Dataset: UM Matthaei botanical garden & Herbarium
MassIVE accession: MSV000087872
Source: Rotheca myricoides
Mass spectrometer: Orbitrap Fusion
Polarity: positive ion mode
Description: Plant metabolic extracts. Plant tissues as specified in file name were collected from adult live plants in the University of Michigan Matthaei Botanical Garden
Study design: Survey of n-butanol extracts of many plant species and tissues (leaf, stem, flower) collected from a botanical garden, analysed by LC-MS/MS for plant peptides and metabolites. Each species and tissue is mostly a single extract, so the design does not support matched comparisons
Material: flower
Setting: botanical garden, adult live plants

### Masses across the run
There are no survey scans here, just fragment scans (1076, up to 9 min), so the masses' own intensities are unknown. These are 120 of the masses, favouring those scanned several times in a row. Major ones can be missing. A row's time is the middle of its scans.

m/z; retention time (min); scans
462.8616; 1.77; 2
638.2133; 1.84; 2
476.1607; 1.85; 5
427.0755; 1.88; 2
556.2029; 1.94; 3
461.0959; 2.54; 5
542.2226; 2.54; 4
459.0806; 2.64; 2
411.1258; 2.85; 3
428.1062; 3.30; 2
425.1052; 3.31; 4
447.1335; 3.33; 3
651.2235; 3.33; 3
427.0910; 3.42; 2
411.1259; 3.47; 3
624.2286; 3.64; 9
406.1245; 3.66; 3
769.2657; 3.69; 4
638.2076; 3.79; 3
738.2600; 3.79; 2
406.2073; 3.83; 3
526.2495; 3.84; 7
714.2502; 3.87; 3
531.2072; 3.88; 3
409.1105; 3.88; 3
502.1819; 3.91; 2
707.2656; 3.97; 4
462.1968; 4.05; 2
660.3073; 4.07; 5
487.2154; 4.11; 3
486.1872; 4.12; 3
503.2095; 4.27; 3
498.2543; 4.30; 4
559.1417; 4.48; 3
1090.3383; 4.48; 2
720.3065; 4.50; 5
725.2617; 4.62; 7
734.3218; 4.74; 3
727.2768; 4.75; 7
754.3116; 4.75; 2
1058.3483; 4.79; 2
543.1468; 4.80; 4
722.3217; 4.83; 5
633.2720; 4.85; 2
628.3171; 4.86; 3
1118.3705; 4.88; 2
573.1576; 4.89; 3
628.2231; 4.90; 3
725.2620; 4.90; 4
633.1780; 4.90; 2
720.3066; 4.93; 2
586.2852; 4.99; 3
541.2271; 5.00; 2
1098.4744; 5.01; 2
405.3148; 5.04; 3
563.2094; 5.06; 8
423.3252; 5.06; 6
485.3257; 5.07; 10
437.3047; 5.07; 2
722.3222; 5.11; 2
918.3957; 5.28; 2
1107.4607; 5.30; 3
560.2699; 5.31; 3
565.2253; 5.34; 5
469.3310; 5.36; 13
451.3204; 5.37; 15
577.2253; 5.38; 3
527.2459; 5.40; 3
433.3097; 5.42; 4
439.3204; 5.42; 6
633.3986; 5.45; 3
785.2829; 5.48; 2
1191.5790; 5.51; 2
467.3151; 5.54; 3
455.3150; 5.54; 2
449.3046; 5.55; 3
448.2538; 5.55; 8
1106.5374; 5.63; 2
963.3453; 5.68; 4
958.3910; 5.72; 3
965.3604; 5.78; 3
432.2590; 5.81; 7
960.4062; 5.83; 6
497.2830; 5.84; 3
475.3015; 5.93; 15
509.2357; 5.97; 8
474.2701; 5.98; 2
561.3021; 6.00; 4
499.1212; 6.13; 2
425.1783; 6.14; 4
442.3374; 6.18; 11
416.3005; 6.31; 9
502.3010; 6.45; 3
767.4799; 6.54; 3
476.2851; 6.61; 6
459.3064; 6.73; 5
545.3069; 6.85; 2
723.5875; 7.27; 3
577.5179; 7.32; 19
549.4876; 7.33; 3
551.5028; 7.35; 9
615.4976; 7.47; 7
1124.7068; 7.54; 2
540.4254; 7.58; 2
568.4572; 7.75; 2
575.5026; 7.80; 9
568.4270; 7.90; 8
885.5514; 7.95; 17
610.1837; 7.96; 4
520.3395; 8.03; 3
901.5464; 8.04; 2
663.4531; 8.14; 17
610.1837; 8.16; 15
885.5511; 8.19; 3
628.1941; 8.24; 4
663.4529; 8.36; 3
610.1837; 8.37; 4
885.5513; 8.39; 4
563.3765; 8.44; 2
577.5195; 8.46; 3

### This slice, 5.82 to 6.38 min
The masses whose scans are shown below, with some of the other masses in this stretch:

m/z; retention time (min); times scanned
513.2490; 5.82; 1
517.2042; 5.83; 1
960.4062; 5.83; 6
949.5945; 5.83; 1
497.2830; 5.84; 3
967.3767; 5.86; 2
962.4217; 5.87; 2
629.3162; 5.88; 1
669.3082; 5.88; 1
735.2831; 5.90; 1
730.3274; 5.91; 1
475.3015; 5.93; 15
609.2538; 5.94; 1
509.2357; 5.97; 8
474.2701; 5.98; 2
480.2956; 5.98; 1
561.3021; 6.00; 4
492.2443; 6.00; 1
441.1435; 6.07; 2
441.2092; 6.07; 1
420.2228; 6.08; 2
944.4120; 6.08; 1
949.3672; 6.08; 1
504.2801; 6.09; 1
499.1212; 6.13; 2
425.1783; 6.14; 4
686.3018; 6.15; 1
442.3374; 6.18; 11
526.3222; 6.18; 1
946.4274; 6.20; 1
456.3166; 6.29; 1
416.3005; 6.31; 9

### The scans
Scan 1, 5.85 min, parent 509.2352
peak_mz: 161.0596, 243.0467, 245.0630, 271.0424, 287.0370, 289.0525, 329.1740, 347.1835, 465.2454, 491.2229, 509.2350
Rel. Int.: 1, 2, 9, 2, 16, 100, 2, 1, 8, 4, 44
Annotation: C24H38NaO10+; most likely C24H38O10 as [M+Na]+. No structure assigned.
Annotated peaks:
  509.2350 precursor
  465.2454 C23H38NaO8+ (loss of CO2)
  289.0525 C9H14NaO9+
  287.0370 C9H12NaO9+
  245.0630 C8H14NaO7+

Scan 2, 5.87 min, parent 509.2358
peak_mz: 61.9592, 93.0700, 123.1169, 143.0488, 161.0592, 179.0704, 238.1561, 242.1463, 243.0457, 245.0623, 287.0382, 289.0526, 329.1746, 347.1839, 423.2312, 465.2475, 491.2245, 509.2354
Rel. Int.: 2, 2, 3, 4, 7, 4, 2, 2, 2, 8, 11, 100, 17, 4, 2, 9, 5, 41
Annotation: C24H38NaO10+; most likely C24H38O10 as [M+Na]+. No structure assigned.
Annotated peaks:
  509.2354 precursor
  491.2245 C24H36NaO9+ (loss of H2O)
  465.2475 C23H38NaO8+ (loss of CO2)
  289.0526 C9H14NaO9+
  287.0382 C9H12NaO9+
  245.0623 C8H14NaO7+
  161.0592 C10H9O2+

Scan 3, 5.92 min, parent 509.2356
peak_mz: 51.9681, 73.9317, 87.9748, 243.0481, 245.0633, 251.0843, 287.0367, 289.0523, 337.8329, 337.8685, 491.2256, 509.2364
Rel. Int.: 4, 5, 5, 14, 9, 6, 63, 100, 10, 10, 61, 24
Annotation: C24H38NaO10+; most likely C24H38O10 as [M+Na]+. No structure assigned.
Annotated peaks:
  509.2364 precursor
  491.2256 C24H36NaO9+ (loss of H2O)
  289.0523 C9H14NaO9+
  287.0367 C9H12NaO9+
  245.0633 C8H14NaO7+
  243.0481 C8H12NaO7+

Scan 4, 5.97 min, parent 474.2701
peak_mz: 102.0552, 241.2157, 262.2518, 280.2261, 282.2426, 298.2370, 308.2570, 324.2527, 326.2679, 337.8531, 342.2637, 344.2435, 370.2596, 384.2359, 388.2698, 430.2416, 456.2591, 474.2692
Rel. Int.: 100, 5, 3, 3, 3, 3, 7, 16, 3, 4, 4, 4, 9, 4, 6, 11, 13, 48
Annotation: Level 4: C23H39NO9 | [M+H]+.
Annotated peaks:
  474.2692 precursor
  456.2591 C23H38NO8+ (loss of H2O)
  388.2698 C20H38NO6+ (loss of C3H2O3)
  370.2596 C20H36NO5+
  344.2435 C18H34NO5+
  324.2527 C19H34NO3+
  241.2157 C15H29O2+
  102.0552 C4H8NO2+

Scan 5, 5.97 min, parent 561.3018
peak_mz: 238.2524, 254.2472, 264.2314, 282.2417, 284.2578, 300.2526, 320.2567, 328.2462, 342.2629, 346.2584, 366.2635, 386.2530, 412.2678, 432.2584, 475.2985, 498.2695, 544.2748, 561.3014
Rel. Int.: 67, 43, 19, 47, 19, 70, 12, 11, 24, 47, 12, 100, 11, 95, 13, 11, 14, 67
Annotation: Ion formula probably C26H45N2O11+. Another ion of the same compound would help confirm this.
Annotated peaks:
  561.3014 precursor
  544.2748 C26H42NO11+ (loss of NH3)
  498.2695 C25H40NO9+ (loss of CH5NO2)
  432.2584 C21H38NO8+
  412.2678 C22H38NO6+
  386.2530 C20H36NO6+
  366.2635 C21H36NO4+
  346.2584 C18H36NO5+
  342.2629 C19H36NO4+
  300.2526 C17H34NO3+
  284.2578 C17H34NO2+
  282.2417 C17H32NO2+
  264.2314 C17H30NO+
  254.2472 C16H32NO+
  238.2524 C16H32N+

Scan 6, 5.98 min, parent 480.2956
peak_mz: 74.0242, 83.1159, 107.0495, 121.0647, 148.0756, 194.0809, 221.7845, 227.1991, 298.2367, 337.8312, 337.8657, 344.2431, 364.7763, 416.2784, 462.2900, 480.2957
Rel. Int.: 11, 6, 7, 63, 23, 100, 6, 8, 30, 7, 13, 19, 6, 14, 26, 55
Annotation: Ion formula probably C26H42NO7+.
Annotated peaks:
  480.2957 precursor
  416.2784 C25H38NO4+ (loss of CH2O2 + H2O)
  344.2431 C18H34NO5+
  298.2367 C17H32NO3+
  194.0809 C10H12NO3+
  148.0756 C9H10NO+
  121.0647 C8H9O+
  107.0495 C7H7O+
  74.0242 C2H4NO2+

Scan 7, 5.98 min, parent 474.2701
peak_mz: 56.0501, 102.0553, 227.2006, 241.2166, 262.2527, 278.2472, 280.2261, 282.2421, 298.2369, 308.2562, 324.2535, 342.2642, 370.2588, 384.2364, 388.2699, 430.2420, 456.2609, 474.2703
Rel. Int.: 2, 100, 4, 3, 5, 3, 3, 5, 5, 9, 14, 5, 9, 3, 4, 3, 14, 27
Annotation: Formula C23H39NO9 ([M+H]+), rings plus double bonds: 5. No structure assigned.
Annotated peaks:
  474.2703 precursor
  370.2588 C20H36NO5+
  342.2642 C19H36NO4+
  324.2535 C19H34NO3+
  298.2369 C17H32NO3+
  282.2421 C17H32NO2+
  262.2527 C18H32N+
  102.0553 C4H8NO2+

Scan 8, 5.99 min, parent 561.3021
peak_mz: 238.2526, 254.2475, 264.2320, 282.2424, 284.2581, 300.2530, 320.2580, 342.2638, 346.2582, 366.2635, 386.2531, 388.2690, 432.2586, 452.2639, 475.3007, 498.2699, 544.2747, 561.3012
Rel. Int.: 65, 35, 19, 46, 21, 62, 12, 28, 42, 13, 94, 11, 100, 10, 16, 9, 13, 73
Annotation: Precursor loses NH3 to 544.2747, C3H2O3 to 475.3007, C5H7NO3 to 432.2586. Tentative formulas, best first: C26H45N2O11+, score 0.74. Under C26H45N2O11+: assigned ions: 544.2747 C26H42NO11+, 498.2699 C25H40NO9+, 475.3007 C23H43N2O8+, 452.2639 C24H38NO7+, 432.2586 C21H38NO8+, 388.2690 C20H38NO6+, 386.2531 C20H36NO6+, 366.2635 C21H36NO4+, 346.2582 C18H36NO5+, 342.2638 C19H36NO4+, 320.2580 C20H34NO2+, 300.2530 C17H34NO3+, 284.2581 C17H34NO2+, 282.2424 C17H32NO2+, 264.2320 C17H30NO+, 254.2475 C16H32NO+, 238.2526 C16H32N+.

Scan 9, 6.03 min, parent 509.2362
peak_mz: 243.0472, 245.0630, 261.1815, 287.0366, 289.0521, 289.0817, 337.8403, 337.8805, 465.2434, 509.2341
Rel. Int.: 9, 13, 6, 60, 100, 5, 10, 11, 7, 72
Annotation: C24H38NaO10+; most likely C24H38O10 as [M+Na]+. No structure assigned.
Annotated peaks:
  509.2341 precursor
  289.0521 C9H14NaO9+
  287.0366 C9H12NaO9+
  261.1815 C15H26NaO2+
  245.0630 C8H14NaO7+
  243.0472 C8H12NaO7+

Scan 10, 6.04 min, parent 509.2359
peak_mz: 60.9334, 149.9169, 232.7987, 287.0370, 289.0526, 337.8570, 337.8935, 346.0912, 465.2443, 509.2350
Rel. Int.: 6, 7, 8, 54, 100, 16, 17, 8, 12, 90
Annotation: C24H38NaO10+; most likely C24H38O10 as [M+Na]+. No structure assigned.
Annotated peaks:
  509.2350 precursor
  465.2443 C23H38NaO8+ (loss of CO2)
  289.0526 C9H14NaO9+
  287.0370 C9H12NaO9+

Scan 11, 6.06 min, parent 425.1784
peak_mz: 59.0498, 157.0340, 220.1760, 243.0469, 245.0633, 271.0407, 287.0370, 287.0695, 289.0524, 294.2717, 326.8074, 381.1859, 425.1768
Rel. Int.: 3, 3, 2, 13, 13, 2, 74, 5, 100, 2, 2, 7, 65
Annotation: C19H30NaO9+; most likely C19H30O9 as [M+Na]+. No structure assigned.
Annotated peaks:
  425.1768 precursor
  289.0524 C9H14NaO9+
  287.0370 C9H12NaO9+
  245.0633 C8H14NaO7+
  243.0469 C8H12NaO7+
Chance of each structure for C19H30O9 [M+Na]+:
  C=CC(C)(CCC=C(C)C)OC1OC(COC(=O)CC(=O)O)C(O)C(O)C1O: 0.49
  CC(C)=CCCC(C)=CCOC1OC(COC(=O)CC(=O)O)C(O)C(O)C1O: 0.18
  something else: 0.33

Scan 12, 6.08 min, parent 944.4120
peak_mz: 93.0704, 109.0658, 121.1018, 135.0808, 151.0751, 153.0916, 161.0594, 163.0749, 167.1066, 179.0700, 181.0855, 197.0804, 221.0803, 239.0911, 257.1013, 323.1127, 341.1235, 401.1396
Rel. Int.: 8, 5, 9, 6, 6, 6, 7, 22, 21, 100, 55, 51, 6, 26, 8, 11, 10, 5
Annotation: C44H66NO21+; most likely C44H62O21 as [M+NH4]+. No structure assigned. Class: Prenol lipids.
Annotated peaks:
  401.1396 C25H21O5+
  341.1235 C16H21O8+
  323.1127 C16H19O7+
  257.1013 C12H17O6+
  239.0911 C12H15O5+
  221.0803 C12H13O4+
  197.0804 C10H13O4+
  181.0855 C10H13O3+
  179.0700 C10H11O3+
  167.1066 C10H15O2+
  163.0749 C10H11O2+
  161.0594 C10H9O2+
  153.0916 C9H13O2+
  151.0751 C9H11O2+
  135.0808 C9H11O+
  121.1018 C9H13+
  109.0658 C7H9O+
  93.0704 C7H9+

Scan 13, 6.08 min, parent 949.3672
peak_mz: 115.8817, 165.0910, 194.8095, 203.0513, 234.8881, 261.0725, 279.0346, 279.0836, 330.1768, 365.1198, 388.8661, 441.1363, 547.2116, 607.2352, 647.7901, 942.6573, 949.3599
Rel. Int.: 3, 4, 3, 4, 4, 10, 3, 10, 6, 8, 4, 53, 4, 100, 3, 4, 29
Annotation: Comes out with scan 12, and the two masses fit one molecule, C44H62O21, as [M+NH4]+ there and [M+Na]+ here. So this ion is probably C44H62NaO21+.
Annotated peaks:
  949.3599 precursor
  607.2352 C28H40NaO13+
  441.1363 C18H26NaO11+
  365.1198 C16H22NaO8+
  279.0836 C12H16NaO6+
  261.0725 C12H14NaO5+
  165.0910 C10H13O2+

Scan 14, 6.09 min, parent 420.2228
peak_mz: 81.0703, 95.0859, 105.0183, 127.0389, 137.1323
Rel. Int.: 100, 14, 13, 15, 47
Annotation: Elutes with scan 11, and together they fit one molecule, C19H30O9, as [M+Na]+ there and [M+NH4]+ here. So this ion is probably C19H34NO9+.
Annotated peaks:
  137.1323 C10H17+
  127.0389 C6H7O3+
  105.0183 C3H5O4+
  95.0859 C7H11+
  81.0703 C6H9+
Chance of each structure for C19H30O9 [M+NH4]+:
  C=CC(C)(CCC=C(C)C)OC1OC(COC(=O)CC(=O)O)C(O)C(O)C1O: 0.44
  CC(C)=CCCC(C)=CCOC1OC(COC(=O)CC(=O)O)C(O)C(O)C1O: 0.33
  something else: 0.23

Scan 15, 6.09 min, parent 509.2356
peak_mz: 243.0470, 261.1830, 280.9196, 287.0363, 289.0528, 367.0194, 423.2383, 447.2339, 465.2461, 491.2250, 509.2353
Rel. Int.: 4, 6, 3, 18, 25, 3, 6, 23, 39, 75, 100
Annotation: C24H38NaO10+; most likely C24H38O10 as [M+Na]+. No structure assigned.
Annotated peaks:
  509.2353 precursor
  491.2250 C24H36NaO9+ (loss of H2O)
  465.2461 C23H38NaO8+ (loss of CO2)
  447.2339 C23H36NaO7+ (loss of CH2O3)
  423.2383 C23H35O7+ (loss of CH3NaO3)
  289.0528 C9H14NaO9+
  287.0363 C9H12NaO9+
  261.1830 C15H26NaO2+
  243.0470 C8H12NaO7+

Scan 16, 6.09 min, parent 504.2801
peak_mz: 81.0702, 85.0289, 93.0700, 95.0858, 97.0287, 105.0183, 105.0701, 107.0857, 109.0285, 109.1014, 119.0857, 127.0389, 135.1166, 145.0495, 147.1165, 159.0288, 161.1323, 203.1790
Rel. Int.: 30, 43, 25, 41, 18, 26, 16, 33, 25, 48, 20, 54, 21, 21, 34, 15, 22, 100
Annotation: C24H42NO10+; most likely C24H38O10 as [M+NH4]+. No structure assigned. Class: Prenol lipids.
Annotated peaks:
  203.1790 C15H23+
  161.1323 C12H17+
  159.0288 C6H7O5+
  147.1165 C11H15+
  145.0495 C6H9O4+
  135.1166 C10H15+
  127.0389 C6H7O3+
  119.0857 C9H11+
  109.1014 C8H13+
  109.0285 C6H5O2+
  107.0857 C8H11+
  105.0701 C8H9+
  105.0183 C3H5O4+
  97.0287 C5H5O2+
  95.0858 C7H11+
  93.0700 C7H9+
  85.0289 C4H5O2+
  81.0702 C6H9+

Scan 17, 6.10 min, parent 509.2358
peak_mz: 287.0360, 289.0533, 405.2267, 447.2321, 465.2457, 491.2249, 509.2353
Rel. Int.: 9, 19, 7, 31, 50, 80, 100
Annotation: C24H38NaO10+; most likely C24H38O10 as [M+Na]+. No structure assigned.
Annotated peaks:
  509.2353 precursor
  491.2249 C24H36NaO9+ (loss of H2O)
  465.2457 C23H38NaO8+ (loss of CO2)
  405.2267 C23H33O6+
  289.0533 C9H14NaO9+

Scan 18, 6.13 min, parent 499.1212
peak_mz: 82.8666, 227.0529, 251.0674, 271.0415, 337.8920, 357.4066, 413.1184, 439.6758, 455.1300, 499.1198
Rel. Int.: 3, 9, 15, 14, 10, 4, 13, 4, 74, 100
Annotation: C23H24NaO11+; most likely C23H24O11 as [M+Na]+. No structure assigned.
Annotated peaks:
  499.1198 precursor
  455.1300 C22H24NaO9+ (loss of CO2)
  271.0415 C9H12NaO8+
  251.0674 C14H12NaO3+
  227.0529 C8H12NaO6+
Chance of each structure for C23H24O11 [M+Na]+:
  O=C(O)CC(=O)OCC1OC(Oc2ccccc2COC(=O)c2ccccc2)C(O)C(O)C1O (in silico): 0.20
  something else: 0.80

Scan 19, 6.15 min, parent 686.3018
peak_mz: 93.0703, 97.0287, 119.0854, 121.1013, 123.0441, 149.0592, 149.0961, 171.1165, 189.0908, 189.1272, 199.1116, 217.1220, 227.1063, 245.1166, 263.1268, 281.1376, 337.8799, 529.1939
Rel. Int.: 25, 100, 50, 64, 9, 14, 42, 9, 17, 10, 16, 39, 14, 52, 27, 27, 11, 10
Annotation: C32H48NO15+; most likely C32H44O15 as [M+NH4]+. No structure assigned.
Annotated peaks:
  281.1376 C15H21O5+
  263.1268 C15H19O4+
  245.1166 C15H17O3+
  227.1063 C15H15O2+
  217.1220 C14H17O2+
  199.1116 C14H15O+
  189.1272 C13H17O+
  189.0908 C12H13O2+
  171.1165 C13H15+
  149.0961 C10H13O+
  149.0592 C9H9O2+
  123.0441 C7H7O2+
  121.1013 C9H13+
  119.0854 C9H11+
  97.0287 C5H5O2+
  93.0703 C7H9+

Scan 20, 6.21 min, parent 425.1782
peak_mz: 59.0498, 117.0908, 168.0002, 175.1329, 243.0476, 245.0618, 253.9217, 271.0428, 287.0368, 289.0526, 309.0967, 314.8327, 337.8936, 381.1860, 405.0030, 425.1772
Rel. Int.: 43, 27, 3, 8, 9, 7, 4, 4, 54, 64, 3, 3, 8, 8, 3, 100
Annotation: C19H30NaO9+; most likely C19H30O9 as [M+Na]+. No structure assigned.
Annotated peaks:
  425.1772 precursor
  289.0526 C9H14NaO9+
  287.0368 C9H12NaO9+
  271.0428 C9H12NaO8+
  243.0476 C8H12NaO7+
  175.1329 C9H19O3+
  117.0908 C6H13O2+
  59.0498 C3H7O+
Chance of each structure for C19H30O9 [M+Na]+:
  C=CC(C)(CCC=C(C)C)OC1OC(COC(=O)CC(=O)O)C(O)C(O)C1O: 0.41
  CC(C)=CCCC(C)=CCOC1OC(COC(=O)CC(=O)O)C(O)C(O)C1O: 0.19
  something else: 0.40

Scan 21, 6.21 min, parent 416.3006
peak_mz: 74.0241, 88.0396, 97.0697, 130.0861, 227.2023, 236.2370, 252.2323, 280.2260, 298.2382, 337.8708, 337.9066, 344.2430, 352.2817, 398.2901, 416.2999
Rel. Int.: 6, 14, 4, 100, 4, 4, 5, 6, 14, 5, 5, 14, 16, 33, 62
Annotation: C22H42NO6+; most likely C22H41NO6 as [M+H]+. No structure assigned. Class: Carboxylic acids and derivatives.
Annotated peaks:
  416.2999 precursor
  398.2901 C22H40NO5+ (loss of H2O)
  344.2430 C18H34NO5+ (loss of C4H8O)
  298.2382 C17H32NO3+
  280.2260 C17H30NO2+
  252.2323 C16H30NO+
  236.2370 C16H30N+
  130.0861 C6H12NO2+
  88.0396 C3H6NO2+
  74.0241 C2H4NO2+

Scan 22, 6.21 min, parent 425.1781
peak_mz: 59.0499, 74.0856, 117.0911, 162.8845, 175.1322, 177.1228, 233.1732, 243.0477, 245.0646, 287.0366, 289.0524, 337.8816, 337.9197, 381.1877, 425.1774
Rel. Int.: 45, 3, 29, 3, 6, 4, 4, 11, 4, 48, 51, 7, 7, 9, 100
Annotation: C19H30NaO9+; most likely C19H30O9 as [M+Na]+. No structure assigned.
Annotated peaks:
  425.1774 precursor
  381.1877 C18H30NaO7+ (loss of CO2)
  289.0524 C9H14NaO9+
  287.0366 C9H12NaO9+
  245.0646 C10H13O7+
  243.0477 C8H12NaO7+
  175.1322 C9H19O3+
  117.0911 C6H13O2+
  59.0499 C3H7O+
Chance of each structure for C19H30O9 [M+Na]+:
  C=CC(C)(CCC=C(C)C)OC1OC(COC(=O)CC(=O)O)C(O)C(O)C1O: 0.41
  CC(C)=CCCC(C)=CCOC1OC(COC(=O)CC(=O)O)C(O)C(O)C1O: 0.19
  something else: 0.40

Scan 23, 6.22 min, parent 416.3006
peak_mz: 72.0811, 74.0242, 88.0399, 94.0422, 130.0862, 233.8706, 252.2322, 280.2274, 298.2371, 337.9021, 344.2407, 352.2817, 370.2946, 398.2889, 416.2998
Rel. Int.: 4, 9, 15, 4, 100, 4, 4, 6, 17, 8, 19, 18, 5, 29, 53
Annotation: C22H42NO6+; most likely C22H41NO6 as [M+H]+. No structure assigned. Class: Carboxylic acids and derivatives.
Annotated peaks:
  416.2998 precursor
  398.2889 C22H40NO5+ (loss of H2O)
  370.2946 C21H40NO4+ (loss of CH2O2)
  298.2371 C17H32NO3+
  280.2274 C17H30NO2+
  130.0862 C6H12NO2+
  88.0399 C3H6NO2+
  74.0242 C2H4NO2+

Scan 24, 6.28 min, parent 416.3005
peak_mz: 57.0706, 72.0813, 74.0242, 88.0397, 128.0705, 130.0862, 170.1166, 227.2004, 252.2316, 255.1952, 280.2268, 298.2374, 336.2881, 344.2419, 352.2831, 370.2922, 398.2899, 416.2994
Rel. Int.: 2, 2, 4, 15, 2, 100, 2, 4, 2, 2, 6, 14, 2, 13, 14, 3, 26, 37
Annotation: C22H42NO6+; most likely C22H41NO6 as [M+H]+. No structure assigned. Class: Carboxylic acids and derivatives.
Annotated peaks:
  416.2994 precursor
  398.2899 C22H40NO5+ (loss of H2O)
  344.2419 C18H34NO5+ (loss of C4H8O)
  298.2374 C17H32NO3+
  280.2268 C17H30NO2+
  227.2004 C14H27O2+
  130.0862 C6H12NO2+
  88.0397 C3H6NO2+
  74.0242 C2H4NO2+

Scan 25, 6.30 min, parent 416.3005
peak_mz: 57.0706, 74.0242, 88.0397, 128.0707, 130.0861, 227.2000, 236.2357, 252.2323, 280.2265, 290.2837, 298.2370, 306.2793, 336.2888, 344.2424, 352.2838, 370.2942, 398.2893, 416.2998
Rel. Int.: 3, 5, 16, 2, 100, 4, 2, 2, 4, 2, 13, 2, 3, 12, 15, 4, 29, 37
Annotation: C22H42NO6+; most likely C22H41NO6 as [M+H]+. No structure assigned. Class: Carboxylic acids and derivatives.
Annotated peaks:
  416.2998 precursor
  398.2893 C22H40NO5+ (loss of H2O)
  352.2838 C21H38NO3+ (loss of CH2O2 + H2O)
  344.2424 C18H34NO5+ (loss of C4H8O)
  298.2370 C17H32NO3+
  130.0861 C6H12NO2+
  88.0397 C3H6NO2+
  74.0242 C2H4NO2+

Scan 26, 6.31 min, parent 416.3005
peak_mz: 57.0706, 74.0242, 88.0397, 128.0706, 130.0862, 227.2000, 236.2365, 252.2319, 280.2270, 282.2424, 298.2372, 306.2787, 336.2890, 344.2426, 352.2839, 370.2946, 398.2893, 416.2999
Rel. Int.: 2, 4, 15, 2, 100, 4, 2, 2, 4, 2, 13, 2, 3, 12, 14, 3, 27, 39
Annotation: C22H42NO6+; most likely C22H41NO6 as [M+H]+. No structure assigned. Class: Carboxylic acids and derivatives.
Annotated peaks:
  416.2999 precursor
  398.2893 C22H40NO5+ (loss of H2O)
  352.2839 C21H38NO3+ (loss of CH2O2 + H2O)
  344.2426 C18H34NO5+ (loss of C4H8O)
  298.2372 C17H32NO3+
  130.0862 C6H12NO2+
  88.0397 C3H6NO2+
  74.0242 C2H4NO2+

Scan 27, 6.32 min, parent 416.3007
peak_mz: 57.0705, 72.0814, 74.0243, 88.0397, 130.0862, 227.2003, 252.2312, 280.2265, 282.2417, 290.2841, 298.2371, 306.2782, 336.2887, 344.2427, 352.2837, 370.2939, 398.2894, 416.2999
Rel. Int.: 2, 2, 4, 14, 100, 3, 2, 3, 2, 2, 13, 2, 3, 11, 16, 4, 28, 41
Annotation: C22H42NO6+; most likely C22H41NO6 as [M+H]+. No structure assigned. Class: Carboxylic acids and derivatives.
Annotated peaks:
  416.2999 precursor
  398.2894 C22H40NO5+ (loss of H2O)
  352.2837 C21H38NO3+ (loss of CH2O2 + H2O)
  344.2427 C18H34NO5+ (loss of C4H8O)
  298.2371 C17H32NO3+
  130.0862 C6H12NO2+
  88.0397 C3H6NO2+

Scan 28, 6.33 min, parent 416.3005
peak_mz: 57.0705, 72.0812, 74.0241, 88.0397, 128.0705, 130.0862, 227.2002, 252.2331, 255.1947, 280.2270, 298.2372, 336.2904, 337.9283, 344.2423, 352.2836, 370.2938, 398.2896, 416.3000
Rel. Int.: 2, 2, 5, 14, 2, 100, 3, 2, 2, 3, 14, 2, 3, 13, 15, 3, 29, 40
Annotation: C22H42NO6+; most likely C22H41NO6 as [M+H]+. No structure assigned. Class: Carboxylic acids and derivatives.
Annotated peaks:
  416.3000 precursor
  398.2896 C22H40NO5+ (loss of H2O)
  352.2836 C21H38NO3+ (loss of CH2O2 + H2O)
  344.2423 C18H34NO5+ (loss of C4H8O)
  298.2372 C17H32NO3+
  130.0862 C6H12NO2+
  88.0397 C3H6NO2+
  74.0241 C2H4NO2+

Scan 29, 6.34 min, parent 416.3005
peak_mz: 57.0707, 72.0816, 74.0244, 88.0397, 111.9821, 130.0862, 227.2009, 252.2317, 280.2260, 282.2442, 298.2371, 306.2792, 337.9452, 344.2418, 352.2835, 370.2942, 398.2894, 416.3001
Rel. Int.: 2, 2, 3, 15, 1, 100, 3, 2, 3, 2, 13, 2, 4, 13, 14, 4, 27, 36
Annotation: C22H42NO6+; most likely C22H41NO6 as [M+H]+. No structure assigned. Class: Carboxylic acids and derivatives.
Annotated peaks:
  416.3001 precursor
  398.2894 C22H40NO5+ (loss of H2O)
  370.2942 C21H40NO4+ (loss of CH2O2)
  352.2835 C21H38NO3+ (loss of CH2O2 + H2O)
  344.2418 C18H34NO5+ (loss of C4H8O)
  298.2371 C17H32NO3+
  130.0862 C6H12NO2+
  88.0397 C3H6NO2+

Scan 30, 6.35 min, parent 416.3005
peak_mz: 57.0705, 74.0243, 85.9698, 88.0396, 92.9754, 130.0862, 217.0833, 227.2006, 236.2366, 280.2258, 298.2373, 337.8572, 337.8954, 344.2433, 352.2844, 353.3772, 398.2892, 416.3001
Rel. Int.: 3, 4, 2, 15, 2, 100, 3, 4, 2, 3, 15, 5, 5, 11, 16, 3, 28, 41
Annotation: C22H42NO6+; most likely C22H41NO6 as [M+H]+. No structure assigned. Class: Carboxylic acids and derivatives.
Annotated peaks:
  416.3001 precursor
  398.2892 C22H40NO5+ (loss of H2O)
  352.2844 C21H38NO3+ (loss of CH2O2 + H2O)
  344.2433 C18H34NO5+ (loss of C4H8O)
  298.2373 C17H32NO3+
  130.0862 C6H12NO2+
  88.0396 C3H6NO2+
  74.0243 C2H4NO2+

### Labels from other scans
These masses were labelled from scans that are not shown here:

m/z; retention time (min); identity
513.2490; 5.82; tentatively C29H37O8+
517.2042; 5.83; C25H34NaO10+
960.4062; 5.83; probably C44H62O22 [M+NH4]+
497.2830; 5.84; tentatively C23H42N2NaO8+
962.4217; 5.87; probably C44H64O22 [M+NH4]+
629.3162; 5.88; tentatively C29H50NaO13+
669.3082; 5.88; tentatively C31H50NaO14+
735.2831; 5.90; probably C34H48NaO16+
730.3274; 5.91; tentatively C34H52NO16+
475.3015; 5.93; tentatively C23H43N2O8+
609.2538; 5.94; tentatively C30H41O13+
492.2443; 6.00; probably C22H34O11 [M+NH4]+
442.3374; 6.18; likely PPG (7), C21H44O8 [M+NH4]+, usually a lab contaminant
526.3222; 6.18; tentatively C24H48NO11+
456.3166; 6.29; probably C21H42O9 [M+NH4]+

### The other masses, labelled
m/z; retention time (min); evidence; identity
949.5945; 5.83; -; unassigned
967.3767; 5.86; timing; probably [M+Na]+ of the molecule that gives 962.4217 (C44H64O22)
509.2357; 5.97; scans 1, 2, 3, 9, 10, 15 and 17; probably C24H38O10 [M+Na]+
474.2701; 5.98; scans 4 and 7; probably C23H39NO9 [M+H]+
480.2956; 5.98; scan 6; tentatively C26H42NO7+
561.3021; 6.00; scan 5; tentatively C26H45N2O11+
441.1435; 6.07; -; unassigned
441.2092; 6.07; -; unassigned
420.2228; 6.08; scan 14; probably C19H30O9 [M+NH4]+
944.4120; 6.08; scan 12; probably C44H62O21 [M+NH4]+
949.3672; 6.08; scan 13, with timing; probably [M+Na]+ of the molecule that gives 944.4120 (C44H62O21)
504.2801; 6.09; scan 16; probably C24H38O10 [M+NH4]+
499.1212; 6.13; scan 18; probably C23H24O11 [M+Na]+
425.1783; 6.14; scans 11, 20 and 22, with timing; probably [M+Na]+ of the molecule that gives 420.2228 (C19H30O9)
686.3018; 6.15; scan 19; probably C32H44O15 [M+NH4]+
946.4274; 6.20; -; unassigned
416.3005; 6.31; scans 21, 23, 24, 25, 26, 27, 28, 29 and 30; probably C22H41NO6 [M+H]+

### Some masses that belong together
- At 5.87 min, 2 masses probably come from one molecule, C44H64O22: 962.4217 [M+NH4]+ and 967.3767 [M+Na]+.
- At 6.08 min, 2 masses probably come from one molecule, C19H30O9: 420.2228 [M+NH4]+ and 425.1783 [M+Na]+.
- At 6.08 min, 2 masses probably come from one molecule, C44H62O21: 944.4120 [M+NH4]+ and 949.3672 [M+Na]+.